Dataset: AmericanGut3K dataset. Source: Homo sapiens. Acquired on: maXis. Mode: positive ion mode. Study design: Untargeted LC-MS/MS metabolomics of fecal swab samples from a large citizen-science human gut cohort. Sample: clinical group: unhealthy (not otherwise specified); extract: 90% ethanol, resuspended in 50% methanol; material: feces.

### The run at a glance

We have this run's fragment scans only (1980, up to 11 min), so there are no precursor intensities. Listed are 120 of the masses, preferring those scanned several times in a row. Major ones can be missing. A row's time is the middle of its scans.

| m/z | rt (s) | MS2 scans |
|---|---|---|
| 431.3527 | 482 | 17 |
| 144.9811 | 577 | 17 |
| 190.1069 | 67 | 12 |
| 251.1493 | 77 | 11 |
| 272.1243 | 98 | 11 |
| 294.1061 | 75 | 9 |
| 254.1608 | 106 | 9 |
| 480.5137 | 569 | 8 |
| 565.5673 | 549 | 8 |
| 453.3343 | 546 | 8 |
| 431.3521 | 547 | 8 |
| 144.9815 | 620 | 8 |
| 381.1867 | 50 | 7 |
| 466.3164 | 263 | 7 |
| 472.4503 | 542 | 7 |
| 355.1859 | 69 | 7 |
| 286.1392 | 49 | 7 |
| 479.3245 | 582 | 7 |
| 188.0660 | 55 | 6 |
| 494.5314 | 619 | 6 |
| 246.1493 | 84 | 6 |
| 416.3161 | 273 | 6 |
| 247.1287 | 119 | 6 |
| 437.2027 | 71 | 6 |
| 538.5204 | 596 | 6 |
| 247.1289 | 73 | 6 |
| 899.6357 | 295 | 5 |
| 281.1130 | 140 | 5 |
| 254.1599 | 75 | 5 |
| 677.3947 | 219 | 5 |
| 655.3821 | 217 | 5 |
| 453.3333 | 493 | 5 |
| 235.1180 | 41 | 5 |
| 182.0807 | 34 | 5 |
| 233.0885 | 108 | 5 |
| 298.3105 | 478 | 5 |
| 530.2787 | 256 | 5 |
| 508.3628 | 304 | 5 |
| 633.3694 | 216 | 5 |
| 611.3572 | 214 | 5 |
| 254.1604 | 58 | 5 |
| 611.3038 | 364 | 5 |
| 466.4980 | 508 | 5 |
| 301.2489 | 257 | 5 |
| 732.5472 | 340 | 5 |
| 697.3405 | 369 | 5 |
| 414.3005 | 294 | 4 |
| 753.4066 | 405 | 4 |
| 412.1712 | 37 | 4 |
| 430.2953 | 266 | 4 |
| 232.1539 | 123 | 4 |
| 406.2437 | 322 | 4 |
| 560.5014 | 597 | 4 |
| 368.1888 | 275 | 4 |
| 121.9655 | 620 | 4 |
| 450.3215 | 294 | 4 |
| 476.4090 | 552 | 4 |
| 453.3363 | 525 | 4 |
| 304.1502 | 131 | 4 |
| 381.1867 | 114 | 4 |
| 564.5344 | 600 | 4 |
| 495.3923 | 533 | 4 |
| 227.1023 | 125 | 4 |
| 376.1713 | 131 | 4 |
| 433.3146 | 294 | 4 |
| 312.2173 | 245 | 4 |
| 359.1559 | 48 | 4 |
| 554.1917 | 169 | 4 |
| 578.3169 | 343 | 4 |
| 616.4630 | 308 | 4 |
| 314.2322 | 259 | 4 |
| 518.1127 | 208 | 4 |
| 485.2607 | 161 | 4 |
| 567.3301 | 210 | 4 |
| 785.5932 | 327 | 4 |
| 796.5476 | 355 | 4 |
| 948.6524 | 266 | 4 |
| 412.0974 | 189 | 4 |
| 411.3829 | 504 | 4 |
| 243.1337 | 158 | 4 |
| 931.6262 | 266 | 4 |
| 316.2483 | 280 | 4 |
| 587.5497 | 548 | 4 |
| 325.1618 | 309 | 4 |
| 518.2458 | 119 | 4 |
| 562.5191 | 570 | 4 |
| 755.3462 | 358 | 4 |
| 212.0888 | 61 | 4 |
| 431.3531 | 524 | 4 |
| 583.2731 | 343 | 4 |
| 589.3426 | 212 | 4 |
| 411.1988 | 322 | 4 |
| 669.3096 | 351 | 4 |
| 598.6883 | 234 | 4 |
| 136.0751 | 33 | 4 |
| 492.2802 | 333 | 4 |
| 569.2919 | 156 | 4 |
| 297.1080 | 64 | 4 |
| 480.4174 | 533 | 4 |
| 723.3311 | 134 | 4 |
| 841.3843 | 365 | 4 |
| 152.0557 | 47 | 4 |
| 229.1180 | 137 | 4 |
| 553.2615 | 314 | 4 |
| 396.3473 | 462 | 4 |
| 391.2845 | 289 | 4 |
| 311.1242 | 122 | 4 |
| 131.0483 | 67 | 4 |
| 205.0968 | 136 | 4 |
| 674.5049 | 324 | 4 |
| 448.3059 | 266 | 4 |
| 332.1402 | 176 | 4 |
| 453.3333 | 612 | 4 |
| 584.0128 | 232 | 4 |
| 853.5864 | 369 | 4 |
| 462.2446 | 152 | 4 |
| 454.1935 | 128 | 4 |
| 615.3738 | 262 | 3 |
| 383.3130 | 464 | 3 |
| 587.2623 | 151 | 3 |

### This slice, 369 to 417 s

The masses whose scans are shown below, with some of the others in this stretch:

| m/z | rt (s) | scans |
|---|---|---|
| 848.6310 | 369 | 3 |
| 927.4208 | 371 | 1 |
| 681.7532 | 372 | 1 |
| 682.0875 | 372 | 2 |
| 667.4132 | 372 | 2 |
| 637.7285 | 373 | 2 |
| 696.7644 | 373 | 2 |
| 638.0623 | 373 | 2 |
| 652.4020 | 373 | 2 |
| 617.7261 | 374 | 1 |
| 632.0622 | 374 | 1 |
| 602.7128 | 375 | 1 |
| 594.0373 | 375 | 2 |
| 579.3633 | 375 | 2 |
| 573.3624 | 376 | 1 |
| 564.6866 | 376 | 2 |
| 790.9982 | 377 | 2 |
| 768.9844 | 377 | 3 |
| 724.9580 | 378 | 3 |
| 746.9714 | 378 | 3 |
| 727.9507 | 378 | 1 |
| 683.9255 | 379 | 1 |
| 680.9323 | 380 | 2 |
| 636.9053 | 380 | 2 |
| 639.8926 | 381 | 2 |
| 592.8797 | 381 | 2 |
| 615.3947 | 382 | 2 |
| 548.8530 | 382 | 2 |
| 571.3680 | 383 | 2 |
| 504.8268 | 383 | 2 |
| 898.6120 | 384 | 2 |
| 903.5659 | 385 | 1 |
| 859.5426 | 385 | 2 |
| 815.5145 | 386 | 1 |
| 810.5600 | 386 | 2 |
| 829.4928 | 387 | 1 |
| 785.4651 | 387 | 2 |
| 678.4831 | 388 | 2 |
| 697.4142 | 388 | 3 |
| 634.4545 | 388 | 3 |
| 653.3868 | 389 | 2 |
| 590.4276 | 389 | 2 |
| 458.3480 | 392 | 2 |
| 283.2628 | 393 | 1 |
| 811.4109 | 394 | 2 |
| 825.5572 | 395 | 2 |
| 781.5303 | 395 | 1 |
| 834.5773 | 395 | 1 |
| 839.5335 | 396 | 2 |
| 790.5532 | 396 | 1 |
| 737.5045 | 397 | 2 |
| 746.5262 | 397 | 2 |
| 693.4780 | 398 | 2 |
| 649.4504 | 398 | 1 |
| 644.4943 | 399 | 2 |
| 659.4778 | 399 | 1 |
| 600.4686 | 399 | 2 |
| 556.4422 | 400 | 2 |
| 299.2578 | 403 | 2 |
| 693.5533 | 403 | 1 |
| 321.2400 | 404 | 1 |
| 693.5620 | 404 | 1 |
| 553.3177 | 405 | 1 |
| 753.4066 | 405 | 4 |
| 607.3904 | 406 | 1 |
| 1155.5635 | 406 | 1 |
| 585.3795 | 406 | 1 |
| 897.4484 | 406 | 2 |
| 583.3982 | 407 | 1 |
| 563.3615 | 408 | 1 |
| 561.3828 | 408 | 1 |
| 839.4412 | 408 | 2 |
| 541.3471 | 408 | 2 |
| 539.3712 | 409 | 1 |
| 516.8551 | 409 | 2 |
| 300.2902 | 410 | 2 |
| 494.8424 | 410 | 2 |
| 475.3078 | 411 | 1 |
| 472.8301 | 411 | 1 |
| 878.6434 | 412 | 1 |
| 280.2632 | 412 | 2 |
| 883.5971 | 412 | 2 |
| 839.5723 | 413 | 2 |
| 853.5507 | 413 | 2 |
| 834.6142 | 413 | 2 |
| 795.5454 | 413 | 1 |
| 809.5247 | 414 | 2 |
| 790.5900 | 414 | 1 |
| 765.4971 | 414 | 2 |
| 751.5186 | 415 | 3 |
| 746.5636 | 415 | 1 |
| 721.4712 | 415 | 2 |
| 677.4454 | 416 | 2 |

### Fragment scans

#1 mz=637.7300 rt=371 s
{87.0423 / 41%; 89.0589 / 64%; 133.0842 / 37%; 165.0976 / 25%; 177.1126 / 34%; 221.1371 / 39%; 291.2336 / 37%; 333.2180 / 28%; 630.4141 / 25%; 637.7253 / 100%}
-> Small ions: 89.0589 C4H9O2+. Often a marker: 89.0589 (polyethylene glycol unit); isomers are possible.

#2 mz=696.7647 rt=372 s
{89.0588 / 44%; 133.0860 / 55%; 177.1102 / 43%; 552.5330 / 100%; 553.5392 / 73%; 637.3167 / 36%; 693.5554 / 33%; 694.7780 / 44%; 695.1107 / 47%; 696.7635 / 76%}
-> Small ions: 133.0860 C6H13O3+, 89.0588 C4H9O2+. Often a marker: 133.0860 (polyethylene glycol unit), 89.0588 (polyethylene glycol unit); isomers are possible.

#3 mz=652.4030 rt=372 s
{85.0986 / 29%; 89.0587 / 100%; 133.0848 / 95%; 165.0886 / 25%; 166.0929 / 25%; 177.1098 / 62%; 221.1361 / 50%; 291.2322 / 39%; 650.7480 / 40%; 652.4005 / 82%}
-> Small ions: 89.0587 C4H9O2+. Often a marker: 89.0587 (polyethylene glycol unit); isomers are possible.

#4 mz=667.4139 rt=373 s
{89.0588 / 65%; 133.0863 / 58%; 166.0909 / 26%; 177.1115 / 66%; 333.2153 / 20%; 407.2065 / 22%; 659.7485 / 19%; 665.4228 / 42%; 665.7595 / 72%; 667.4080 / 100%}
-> Small ions: 133.0863 C6H13O3+, 89.0588 C4H9O2+. Often a marker: 133.0863 (polyethylene glycol unit), 89.0588 (polyethylene glycol unit); isomers are possible.

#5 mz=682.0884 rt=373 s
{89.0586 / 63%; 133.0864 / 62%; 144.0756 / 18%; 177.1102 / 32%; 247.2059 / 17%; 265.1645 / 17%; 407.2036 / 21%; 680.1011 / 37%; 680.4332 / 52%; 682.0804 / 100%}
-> Small ions: 144.0756 C5H10N3O2+, 89.0586 C4H9O2+. Often a marker: 89.0586 (polyethylene glycol unit); isomers are possible.

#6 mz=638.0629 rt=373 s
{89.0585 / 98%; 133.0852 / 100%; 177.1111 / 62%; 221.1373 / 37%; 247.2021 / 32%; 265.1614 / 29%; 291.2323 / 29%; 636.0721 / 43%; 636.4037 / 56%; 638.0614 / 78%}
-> Small ions: 89.0585 C4H9O2+. Often a marker: 89.0585 (polyethylene glycol unit); isomers are possible.

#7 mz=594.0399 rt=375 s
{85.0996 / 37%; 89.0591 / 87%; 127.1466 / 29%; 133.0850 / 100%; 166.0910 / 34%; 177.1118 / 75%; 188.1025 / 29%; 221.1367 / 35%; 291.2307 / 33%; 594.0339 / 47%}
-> Small ions: 127.1466 C9H19+, 89.0591 C4H9O2+. Often a marker: 89.0591 (polyethylene glycol unit); isomers are possible.

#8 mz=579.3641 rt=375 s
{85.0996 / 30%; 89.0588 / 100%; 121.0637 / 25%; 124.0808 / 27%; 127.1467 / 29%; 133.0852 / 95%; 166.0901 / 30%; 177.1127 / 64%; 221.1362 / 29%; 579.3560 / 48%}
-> Small ions: 127.1467 C9H19+, 89.0588 C4H9O2+. Often a marker: 89.0588 (polyethylene glycol unit); isomers are possible.

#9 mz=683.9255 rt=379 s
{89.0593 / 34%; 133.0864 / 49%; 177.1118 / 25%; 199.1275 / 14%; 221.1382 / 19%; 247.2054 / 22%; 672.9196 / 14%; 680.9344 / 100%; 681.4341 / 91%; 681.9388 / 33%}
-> Small ions: 89.0593 C4H9O2+. Often a marker: 89.0593 (polyethylene glycol unit); isomers are possible.

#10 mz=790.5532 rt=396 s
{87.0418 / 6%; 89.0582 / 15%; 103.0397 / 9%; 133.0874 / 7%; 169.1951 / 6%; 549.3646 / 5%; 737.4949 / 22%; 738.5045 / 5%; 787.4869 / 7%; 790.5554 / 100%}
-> Small ions: 169.1951 C12H25+.

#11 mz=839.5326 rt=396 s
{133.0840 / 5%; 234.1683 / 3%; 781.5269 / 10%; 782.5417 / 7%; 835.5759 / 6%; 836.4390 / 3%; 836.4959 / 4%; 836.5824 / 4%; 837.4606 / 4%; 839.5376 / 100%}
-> No confident match or formula.

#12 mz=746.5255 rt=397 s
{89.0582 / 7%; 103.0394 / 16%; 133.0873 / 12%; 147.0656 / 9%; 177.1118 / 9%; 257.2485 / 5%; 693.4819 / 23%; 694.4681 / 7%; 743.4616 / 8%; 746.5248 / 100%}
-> Ion formula probably C36H76NO14+.

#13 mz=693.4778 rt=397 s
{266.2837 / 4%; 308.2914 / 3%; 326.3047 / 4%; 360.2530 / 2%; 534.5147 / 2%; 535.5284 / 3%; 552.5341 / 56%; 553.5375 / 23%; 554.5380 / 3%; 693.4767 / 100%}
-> Ion formula probably C34H70NaO12+. This ion alone may not settle the call.

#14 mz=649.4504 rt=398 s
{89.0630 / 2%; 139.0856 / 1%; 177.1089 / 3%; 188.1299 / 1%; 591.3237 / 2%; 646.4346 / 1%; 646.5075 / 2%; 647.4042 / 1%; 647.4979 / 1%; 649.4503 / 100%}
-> Ion formula probably C32H66NaO11+. A better scan would help confirm this.

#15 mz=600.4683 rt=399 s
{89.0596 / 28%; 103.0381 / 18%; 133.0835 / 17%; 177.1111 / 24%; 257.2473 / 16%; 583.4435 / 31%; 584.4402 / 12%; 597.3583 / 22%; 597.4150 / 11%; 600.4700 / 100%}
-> Small ions: 103.0381 C4H7O3+, 89.0596 C4H9O2+. Often a marker: 89.0596 (polyethylene glycol unit); isomers are possible.

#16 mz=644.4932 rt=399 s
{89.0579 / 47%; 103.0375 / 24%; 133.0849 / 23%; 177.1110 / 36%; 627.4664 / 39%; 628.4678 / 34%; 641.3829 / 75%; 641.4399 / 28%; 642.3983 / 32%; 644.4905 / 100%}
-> Likely formula C32H66O11 ([M+NH4]+, ion C32H70NO11+).

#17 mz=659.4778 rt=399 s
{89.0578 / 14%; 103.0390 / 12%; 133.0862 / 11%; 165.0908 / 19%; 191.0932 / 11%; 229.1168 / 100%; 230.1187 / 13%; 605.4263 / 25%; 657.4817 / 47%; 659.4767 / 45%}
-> Small ions: 133.0862 C6H13O3+, 103.0390 C4H7O3+.

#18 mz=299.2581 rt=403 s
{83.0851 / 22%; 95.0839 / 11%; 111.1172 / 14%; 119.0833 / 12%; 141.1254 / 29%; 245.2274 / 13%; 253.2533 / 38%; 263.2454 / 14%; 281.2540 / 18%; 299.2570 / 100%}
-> Ion formula probably C18H35O3+.

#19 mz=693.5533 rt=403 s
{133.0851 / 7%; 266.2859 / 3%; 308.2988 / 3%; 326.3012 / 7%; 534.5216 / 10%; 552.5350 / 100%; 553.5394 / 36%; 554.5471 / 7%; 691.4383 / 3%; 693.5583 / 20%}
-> Probably PE-Cer 35:0;O3, C37H77N2O7P, as [M+H]+.
Assigned peaks:
693.5583 C37H78N2O7P+ precursor
554.5471 C35H72NO3+
552.5350 C35H70NO3+
534.5216 C35H68NO2+

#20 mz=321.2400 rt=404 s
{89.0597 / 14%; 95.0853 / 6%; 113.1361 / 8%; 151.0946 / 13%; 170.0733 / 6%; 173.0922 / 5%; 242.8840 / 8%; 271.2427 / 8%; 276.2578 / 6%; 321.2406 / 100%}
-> Ion formula probably C20H33O3+. A better scan would help confirm this.

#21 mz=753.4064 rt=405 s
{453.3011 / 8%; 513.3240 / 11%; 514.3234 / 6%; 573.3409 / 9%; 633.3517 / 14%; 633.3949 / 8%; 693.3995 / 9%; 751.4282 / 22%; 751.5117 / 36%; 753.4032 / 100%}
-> Losses from the precursor: C6H12O6 to 573.3409.

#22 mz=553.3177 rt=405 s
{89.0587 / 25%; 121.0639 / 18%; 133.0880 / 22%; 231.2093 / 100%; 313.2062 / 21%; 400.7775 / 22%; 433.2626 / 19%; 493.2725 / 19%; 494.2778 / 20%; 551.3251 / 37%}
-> Small ions: 89.0587 C4H9O2+. Often a marker: 89.0587 (polyethylene glycol unit); isomers are possible.

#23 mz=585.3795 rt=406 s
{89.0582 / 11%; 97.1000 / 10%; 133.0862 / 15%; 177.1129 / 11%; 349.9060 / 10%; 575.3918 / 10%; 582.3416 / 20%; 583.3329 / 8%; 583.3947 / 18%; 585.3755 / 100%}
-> Small ions: 133.0862 C6H13O3+, 97.1000 C7H13+. Often a marker: 133.0862 (polyethylene glycol unit); isomers are possible.

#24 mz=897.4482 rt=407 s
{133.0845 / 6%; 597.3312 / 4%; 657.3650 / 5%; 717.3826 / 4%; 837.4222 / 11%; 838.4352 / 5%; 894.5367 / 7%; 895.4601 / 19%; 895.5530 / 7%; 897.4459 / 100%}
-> Ion formula probably C43H70NaO18+. A better scan would help confirm this.

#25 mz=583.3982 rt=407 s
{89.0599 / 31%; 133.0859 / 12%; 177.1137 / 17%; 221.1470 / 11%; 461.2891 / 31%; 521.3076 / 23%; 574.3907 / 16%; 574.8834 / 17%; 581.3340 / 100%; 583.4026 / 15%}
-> Small ions: 133.0859 C6H13O3+, 89.0599 C4H9O2+. Often a marker: 89.0599 (polyethylene glycol unit); isomers are possible.

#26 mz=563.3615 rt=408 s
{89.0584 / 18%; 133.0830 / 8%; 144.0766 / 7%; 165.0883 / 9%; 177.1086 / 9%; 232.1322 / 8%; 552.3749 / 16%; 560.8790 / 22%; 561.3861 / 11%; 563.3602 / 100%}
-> Small ions: 89.0584 C4H9O2+. Often a marker: 89.0584 (polyethylene glycol unit); isomers are possible.

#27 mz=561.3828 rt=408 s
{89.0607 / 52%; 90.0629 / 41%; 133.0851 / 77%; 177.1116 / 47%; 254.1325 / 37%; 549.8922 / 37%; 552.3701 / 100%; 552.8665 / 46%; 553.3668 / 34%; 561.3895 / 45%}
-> No annotation.

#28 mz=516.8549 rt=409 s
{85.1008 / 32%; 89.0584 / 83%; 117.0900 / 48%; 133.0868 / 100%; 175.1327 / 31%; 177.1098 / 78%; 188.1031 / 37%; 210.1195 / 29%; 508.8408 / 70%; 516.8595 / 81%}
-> Small ions: 89.0584 C4H9O2+, 85.1008 C6H13+. Often a marker: 89.0584 (polyethylene glycol unit); isomers are possible.

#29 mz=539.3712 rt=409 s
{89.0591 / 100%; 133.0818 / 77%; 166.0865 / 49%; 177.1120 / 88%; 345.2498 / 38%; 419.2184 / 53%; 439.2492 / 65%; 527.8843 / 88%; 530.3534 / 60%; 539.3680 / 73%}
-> Small ions: 166.0865 C9H12NO2+, 89.0591 C4H9O2+. Often a marker: 89.0591 (polyethylene glycol unit); isomers are possible.

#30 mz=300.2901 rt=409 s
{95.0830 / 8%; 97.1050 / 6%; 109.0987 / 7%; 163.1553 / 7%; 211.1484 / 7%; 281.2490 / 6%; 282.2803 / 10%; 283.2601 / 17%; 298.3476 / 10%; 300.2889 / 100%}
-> Composition C18H38NO2+; not identified further.

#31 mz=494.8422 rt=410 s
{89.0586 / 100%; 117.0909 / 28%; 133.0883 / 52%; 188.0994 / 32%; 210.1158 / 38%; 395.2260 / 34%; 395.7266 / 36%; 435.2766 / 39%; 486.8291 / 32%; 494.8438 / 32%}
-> Small ions: 117.0909 C6H13O2+, 89.0586 C4H9O2+. Often a marker: 89.0586 (polyethylene glycol unit); isomers are possible.

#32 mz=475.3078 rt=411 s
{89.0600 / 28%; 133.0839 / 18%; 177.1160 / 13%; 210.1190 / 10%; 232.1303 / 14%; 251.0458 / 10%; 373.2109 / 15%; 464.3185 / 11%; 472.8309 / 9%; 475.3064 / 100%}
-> Small ions: 89.0600 C4H9O2+. Often a marker: 89.0600 (polyethylene glycol unit); isomers are possible.

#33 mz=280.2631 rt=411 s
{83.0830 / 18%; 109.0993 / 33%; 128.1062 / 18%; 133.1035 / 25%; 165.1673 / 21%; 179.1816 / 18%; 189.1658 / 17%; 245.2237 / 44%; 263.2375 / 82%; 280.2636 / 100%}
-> Ion formula probably C18H34NO+.

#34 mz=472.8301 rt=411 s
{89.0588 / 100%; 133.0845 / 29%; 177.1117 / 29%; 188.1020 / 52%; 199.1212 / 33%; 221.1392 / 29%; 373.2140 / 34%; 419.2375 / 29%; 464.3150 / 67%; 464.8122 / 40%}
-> Small ions: 89.0588 C4H9O2+. Often a marker: 89.0588 (polyethylene glycol unit); isomers are possible.

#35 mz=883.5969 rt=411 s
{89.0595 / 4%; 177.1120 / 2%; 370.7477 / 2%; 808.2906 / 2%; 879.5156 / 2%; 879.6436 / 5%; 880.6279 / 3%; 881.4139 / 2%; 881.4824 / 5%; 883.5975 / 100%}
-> Ion formula probably C43H88NaO16+. This ion alone may not settle the call.

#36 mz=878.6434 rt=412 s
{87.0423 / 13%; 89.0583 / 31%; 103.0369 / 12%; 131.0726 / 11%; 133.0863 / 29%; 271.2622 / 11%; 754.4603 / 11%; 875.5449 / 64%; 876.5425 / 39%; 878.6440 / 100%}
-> Small ions: 133.0863 C6H13O3+. Often a marker: 133.0863 (polyethylene glycol unit); isomers are possible.

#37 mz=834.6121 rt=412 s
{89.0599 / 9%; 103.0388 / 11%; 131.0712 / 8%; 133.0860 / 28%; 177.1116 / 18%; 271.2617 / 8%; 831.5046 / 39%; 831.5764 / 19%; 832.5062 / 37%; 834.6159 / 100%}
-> Ion formula probably C41H88NO15+. A better scan would help confirm this.

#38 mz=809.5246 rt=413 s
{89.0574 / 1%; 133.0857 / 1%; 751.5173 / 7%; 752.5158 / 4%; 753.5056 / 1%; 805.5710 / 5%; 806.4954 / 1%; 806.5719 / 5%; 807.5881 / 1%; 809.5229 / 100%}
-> Ion formula probably C39H78NaO15+. A better scan would help confirm this.

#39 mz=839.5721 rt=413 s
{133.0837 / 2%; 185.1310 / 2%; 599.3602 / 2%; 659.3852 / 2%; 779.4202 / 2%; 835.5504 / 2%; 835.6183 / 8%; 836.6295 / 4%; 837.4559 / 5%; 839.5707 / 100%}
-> Ion formula probably C41H84NaO15+. This ion alone may not settle the call.

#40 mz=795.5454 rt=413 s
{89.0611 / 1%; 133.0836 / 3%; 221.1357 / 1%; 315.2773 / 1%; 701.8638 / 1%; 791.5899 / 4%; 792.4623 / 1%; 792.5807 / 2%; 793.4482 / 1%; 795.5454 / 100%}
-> Ion formula probably C39H80NaO14+. This ion alone may not settle the call.

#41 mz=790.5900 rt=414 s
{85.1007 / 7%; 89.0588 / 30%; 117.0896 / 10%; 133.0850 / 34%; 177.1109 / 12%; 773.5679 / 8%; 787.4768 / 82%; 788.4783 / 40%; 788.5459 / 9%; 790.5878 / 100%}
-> Ion formula probably C39H84NO14+. A better scan would help confirm this.

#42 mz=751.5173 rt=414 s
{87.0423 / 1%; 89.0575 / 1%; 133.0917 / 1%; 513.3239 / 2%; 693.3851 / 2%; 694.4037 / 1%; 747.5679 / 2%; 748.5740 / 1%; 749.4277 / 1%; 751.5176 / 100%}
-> Ion formula probably C37H76NaO13+. This ion alone may not settle the call.

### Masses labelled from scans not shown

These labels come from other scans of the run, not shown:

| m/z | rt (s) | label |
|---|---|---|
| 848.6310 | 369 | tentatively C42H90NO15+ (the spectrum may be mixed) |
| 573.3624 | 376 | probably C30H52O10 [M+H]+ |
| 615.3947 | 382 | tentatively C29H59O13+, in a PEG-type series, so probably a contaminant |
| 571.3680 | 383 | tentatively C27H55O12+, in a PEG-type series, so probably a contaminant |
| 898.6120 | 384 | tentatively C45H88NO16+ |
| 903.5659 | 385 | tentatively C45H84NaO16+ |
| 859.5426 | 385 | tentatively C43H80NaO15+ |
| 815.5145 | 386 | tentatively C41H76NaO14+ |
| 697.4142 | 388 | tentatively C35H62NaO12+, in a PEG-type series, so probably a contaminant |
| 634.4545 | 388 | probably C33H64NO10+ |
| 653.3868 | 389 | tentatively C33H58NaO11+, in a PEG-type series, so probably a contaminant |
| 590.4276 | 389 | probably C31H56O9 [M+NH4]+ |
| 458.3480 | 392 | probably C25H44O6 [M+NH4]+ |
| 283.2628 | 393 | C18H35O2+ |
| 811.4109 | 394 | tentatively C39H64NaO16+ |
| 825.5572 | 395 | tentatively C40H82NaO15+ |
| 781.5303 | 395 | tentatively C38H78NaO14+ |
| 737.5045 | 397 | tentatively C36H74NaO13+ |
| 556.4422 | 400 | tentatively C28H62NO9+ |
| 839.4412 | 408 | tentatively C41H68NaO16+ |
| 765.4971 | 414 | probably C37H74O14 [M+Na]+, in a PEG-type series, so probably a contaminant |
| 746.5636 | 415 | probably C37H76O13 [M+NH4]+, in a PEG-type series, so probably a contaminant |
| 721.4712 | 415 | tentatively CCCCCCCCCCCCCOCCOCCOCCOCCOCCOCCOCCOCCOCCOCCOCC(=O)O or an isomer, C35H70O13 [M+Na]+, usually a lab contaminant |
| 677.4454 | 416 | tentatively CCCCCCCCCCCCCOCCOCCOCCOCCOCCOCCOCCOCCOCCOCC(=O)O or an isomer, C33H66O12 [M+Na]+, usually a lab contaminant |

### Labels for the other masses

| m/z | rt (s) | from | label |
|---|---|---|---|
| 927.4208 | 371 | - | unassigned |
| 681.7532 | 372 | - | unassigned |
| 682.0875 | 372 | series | likely an ethoxylated polymer, in a series with steps of C2H4O |
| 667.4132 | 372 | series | likely an ethoxylated polymer, in a series with steps of C2H4O |
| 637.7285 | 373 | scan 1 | unassigned |
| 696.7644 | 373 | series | likely an ethoxylated polymer, in a series with steps of C2H4O |
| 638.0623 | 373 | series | likely an ethoxylated polymer, in a series with steps of C2H4O |
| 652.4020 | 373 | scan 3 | unassigned |
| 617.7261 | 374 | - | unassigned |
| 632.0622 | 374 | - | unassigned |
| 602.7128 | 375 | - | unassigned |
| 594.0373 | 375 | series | likely an ethoxylated polymer, in a series with steps of C2H4O |
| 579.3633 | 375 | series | likely an ethoxylated polymer, in a series with steps of C2H4O |
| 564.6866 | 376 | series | likely an ethoxylated polymer, in a series with steps of C2H4O |
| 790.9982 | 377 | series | likely an ethoxylated polymer, in a series with steps of C2H4O |
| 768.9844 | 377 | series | likely an ethoxylated polymer, in a series with steps of C2H4O |
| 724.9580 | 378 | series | likely an ethoxylated polymer, in a series with steps of C2H4O |
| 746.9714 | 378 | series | likely an ethoxylated polymer, in a series with steps of C2H4O |
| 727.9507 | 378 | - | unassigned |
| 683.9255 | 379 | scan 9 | unassigned |
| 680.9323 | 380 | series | likely an ethoxylated polymer, in a series with steps of C2H4O |
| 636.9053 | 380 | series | likely an ethoxylated polymer, in a series with steps of C2H4O |
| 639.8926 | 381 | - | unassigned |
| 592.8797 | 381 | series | likely an ethoxylated polymer, in a series with steps of C2H4O |
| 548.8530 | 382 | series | likely an ethoxylated polymer, in a series with steps of C2H4O |
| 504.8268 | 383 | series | likely an ethoxylated polymer, in a series with steps of C2H4O |
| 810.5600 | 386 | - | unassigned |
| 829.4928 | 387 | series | likely an ethoxylated polymer, in a series with steps of C2H4O |
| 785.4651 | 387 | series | likely an ethoxylated polymer, in a series with steps of C2H4O |
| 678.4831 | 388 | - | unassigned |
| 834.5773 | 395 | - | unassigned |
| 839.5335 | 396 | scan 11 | unassigned |
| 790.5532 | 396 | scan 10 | unassigned |
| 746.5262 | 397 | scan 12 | tentatively C36H76NO14+ |
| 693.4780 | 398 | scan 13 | tentatively C34H70NaO12+ |
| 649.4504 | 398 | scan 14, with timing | probably [M+Na]+ of the molecule that gives 644.4943 (C32H66O11) |
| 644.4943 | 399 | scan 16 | probably C32H66O11 [M+NH4]+ |
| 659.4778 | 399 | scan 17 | unassigned |
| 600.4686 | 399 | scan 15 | unassigned |
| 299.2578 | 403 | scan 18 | tentatively C18H35O3+ |
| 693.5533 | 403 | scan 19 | likely PE-Cer 35:0;O3, C37H77N2O7P [M+H]+ |
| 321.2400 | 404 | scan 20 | tentatively C20H33O3+ |
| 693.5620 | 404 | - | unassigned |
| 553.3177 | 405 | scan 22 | unassigned |
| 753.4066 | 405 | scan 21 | unassigned |
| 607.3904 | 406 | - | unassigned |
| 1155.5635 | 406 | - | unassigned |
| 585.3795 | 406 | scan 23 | unassigned |
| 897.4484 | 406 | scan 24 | tentatively C43H70NaO18+ |
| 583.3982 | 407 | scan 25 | unassigned |
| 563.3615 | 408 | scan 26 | unassigned |
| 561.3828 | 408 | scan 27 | unassigned |
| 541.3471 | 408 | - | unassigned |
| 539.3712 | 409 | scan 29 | unassigned |
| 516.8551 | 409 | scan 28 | unassigned |
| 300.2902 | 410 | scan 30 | probably C18H38NO2+ |
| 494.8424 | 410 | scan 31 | unassigned |
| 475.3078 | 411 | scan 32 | unassigned |
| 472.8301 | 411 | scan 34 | unassigned |
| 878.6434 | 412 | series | likely an ethoxylated polymer, in a series with steps of C2H4O |
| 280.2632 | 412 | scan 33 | tentatively C18H34NO+ |
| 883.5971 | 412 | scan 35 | tentatively C43H88NaO16+ |
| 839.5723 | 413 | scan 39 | tentatively C41H84NaO15+ |
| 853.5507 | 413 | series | likely an ethoxylated polymer, in a series with steps of C2H4O |
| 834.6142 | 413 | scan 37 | tentatively C41H88NO15+, in a PEG-type series, so probably a contaminant |
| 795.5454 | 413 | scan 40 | tentatively C39H80NaO14+ |
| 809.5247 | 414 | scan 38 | tentatively C39H78NaO15+, in a PEG-type series, so probably a contaminant |
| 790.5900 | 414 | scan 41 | tentatively C39H84NO14+, in a PEG-type series, so probably a contaminant |
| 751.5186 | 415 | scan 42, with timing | probably [M+Na]+ of the molecule that gives 746.5636 (C37H76O13), in a PEG-type series, so probably a contaminant |

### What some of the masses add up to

- At 399 s, 2 masses probably come from one molecule, C32H66O11: 644.4943 [M+NH4]+ and 649.4504 [M+Na]+.
- At 415 s, 2 masses probably come from one molecule, C37H76O13, in a PEG-type series, so probably a contaminant: 746.5636 [M+NH4]+ and 751.5186 [M+Na]+.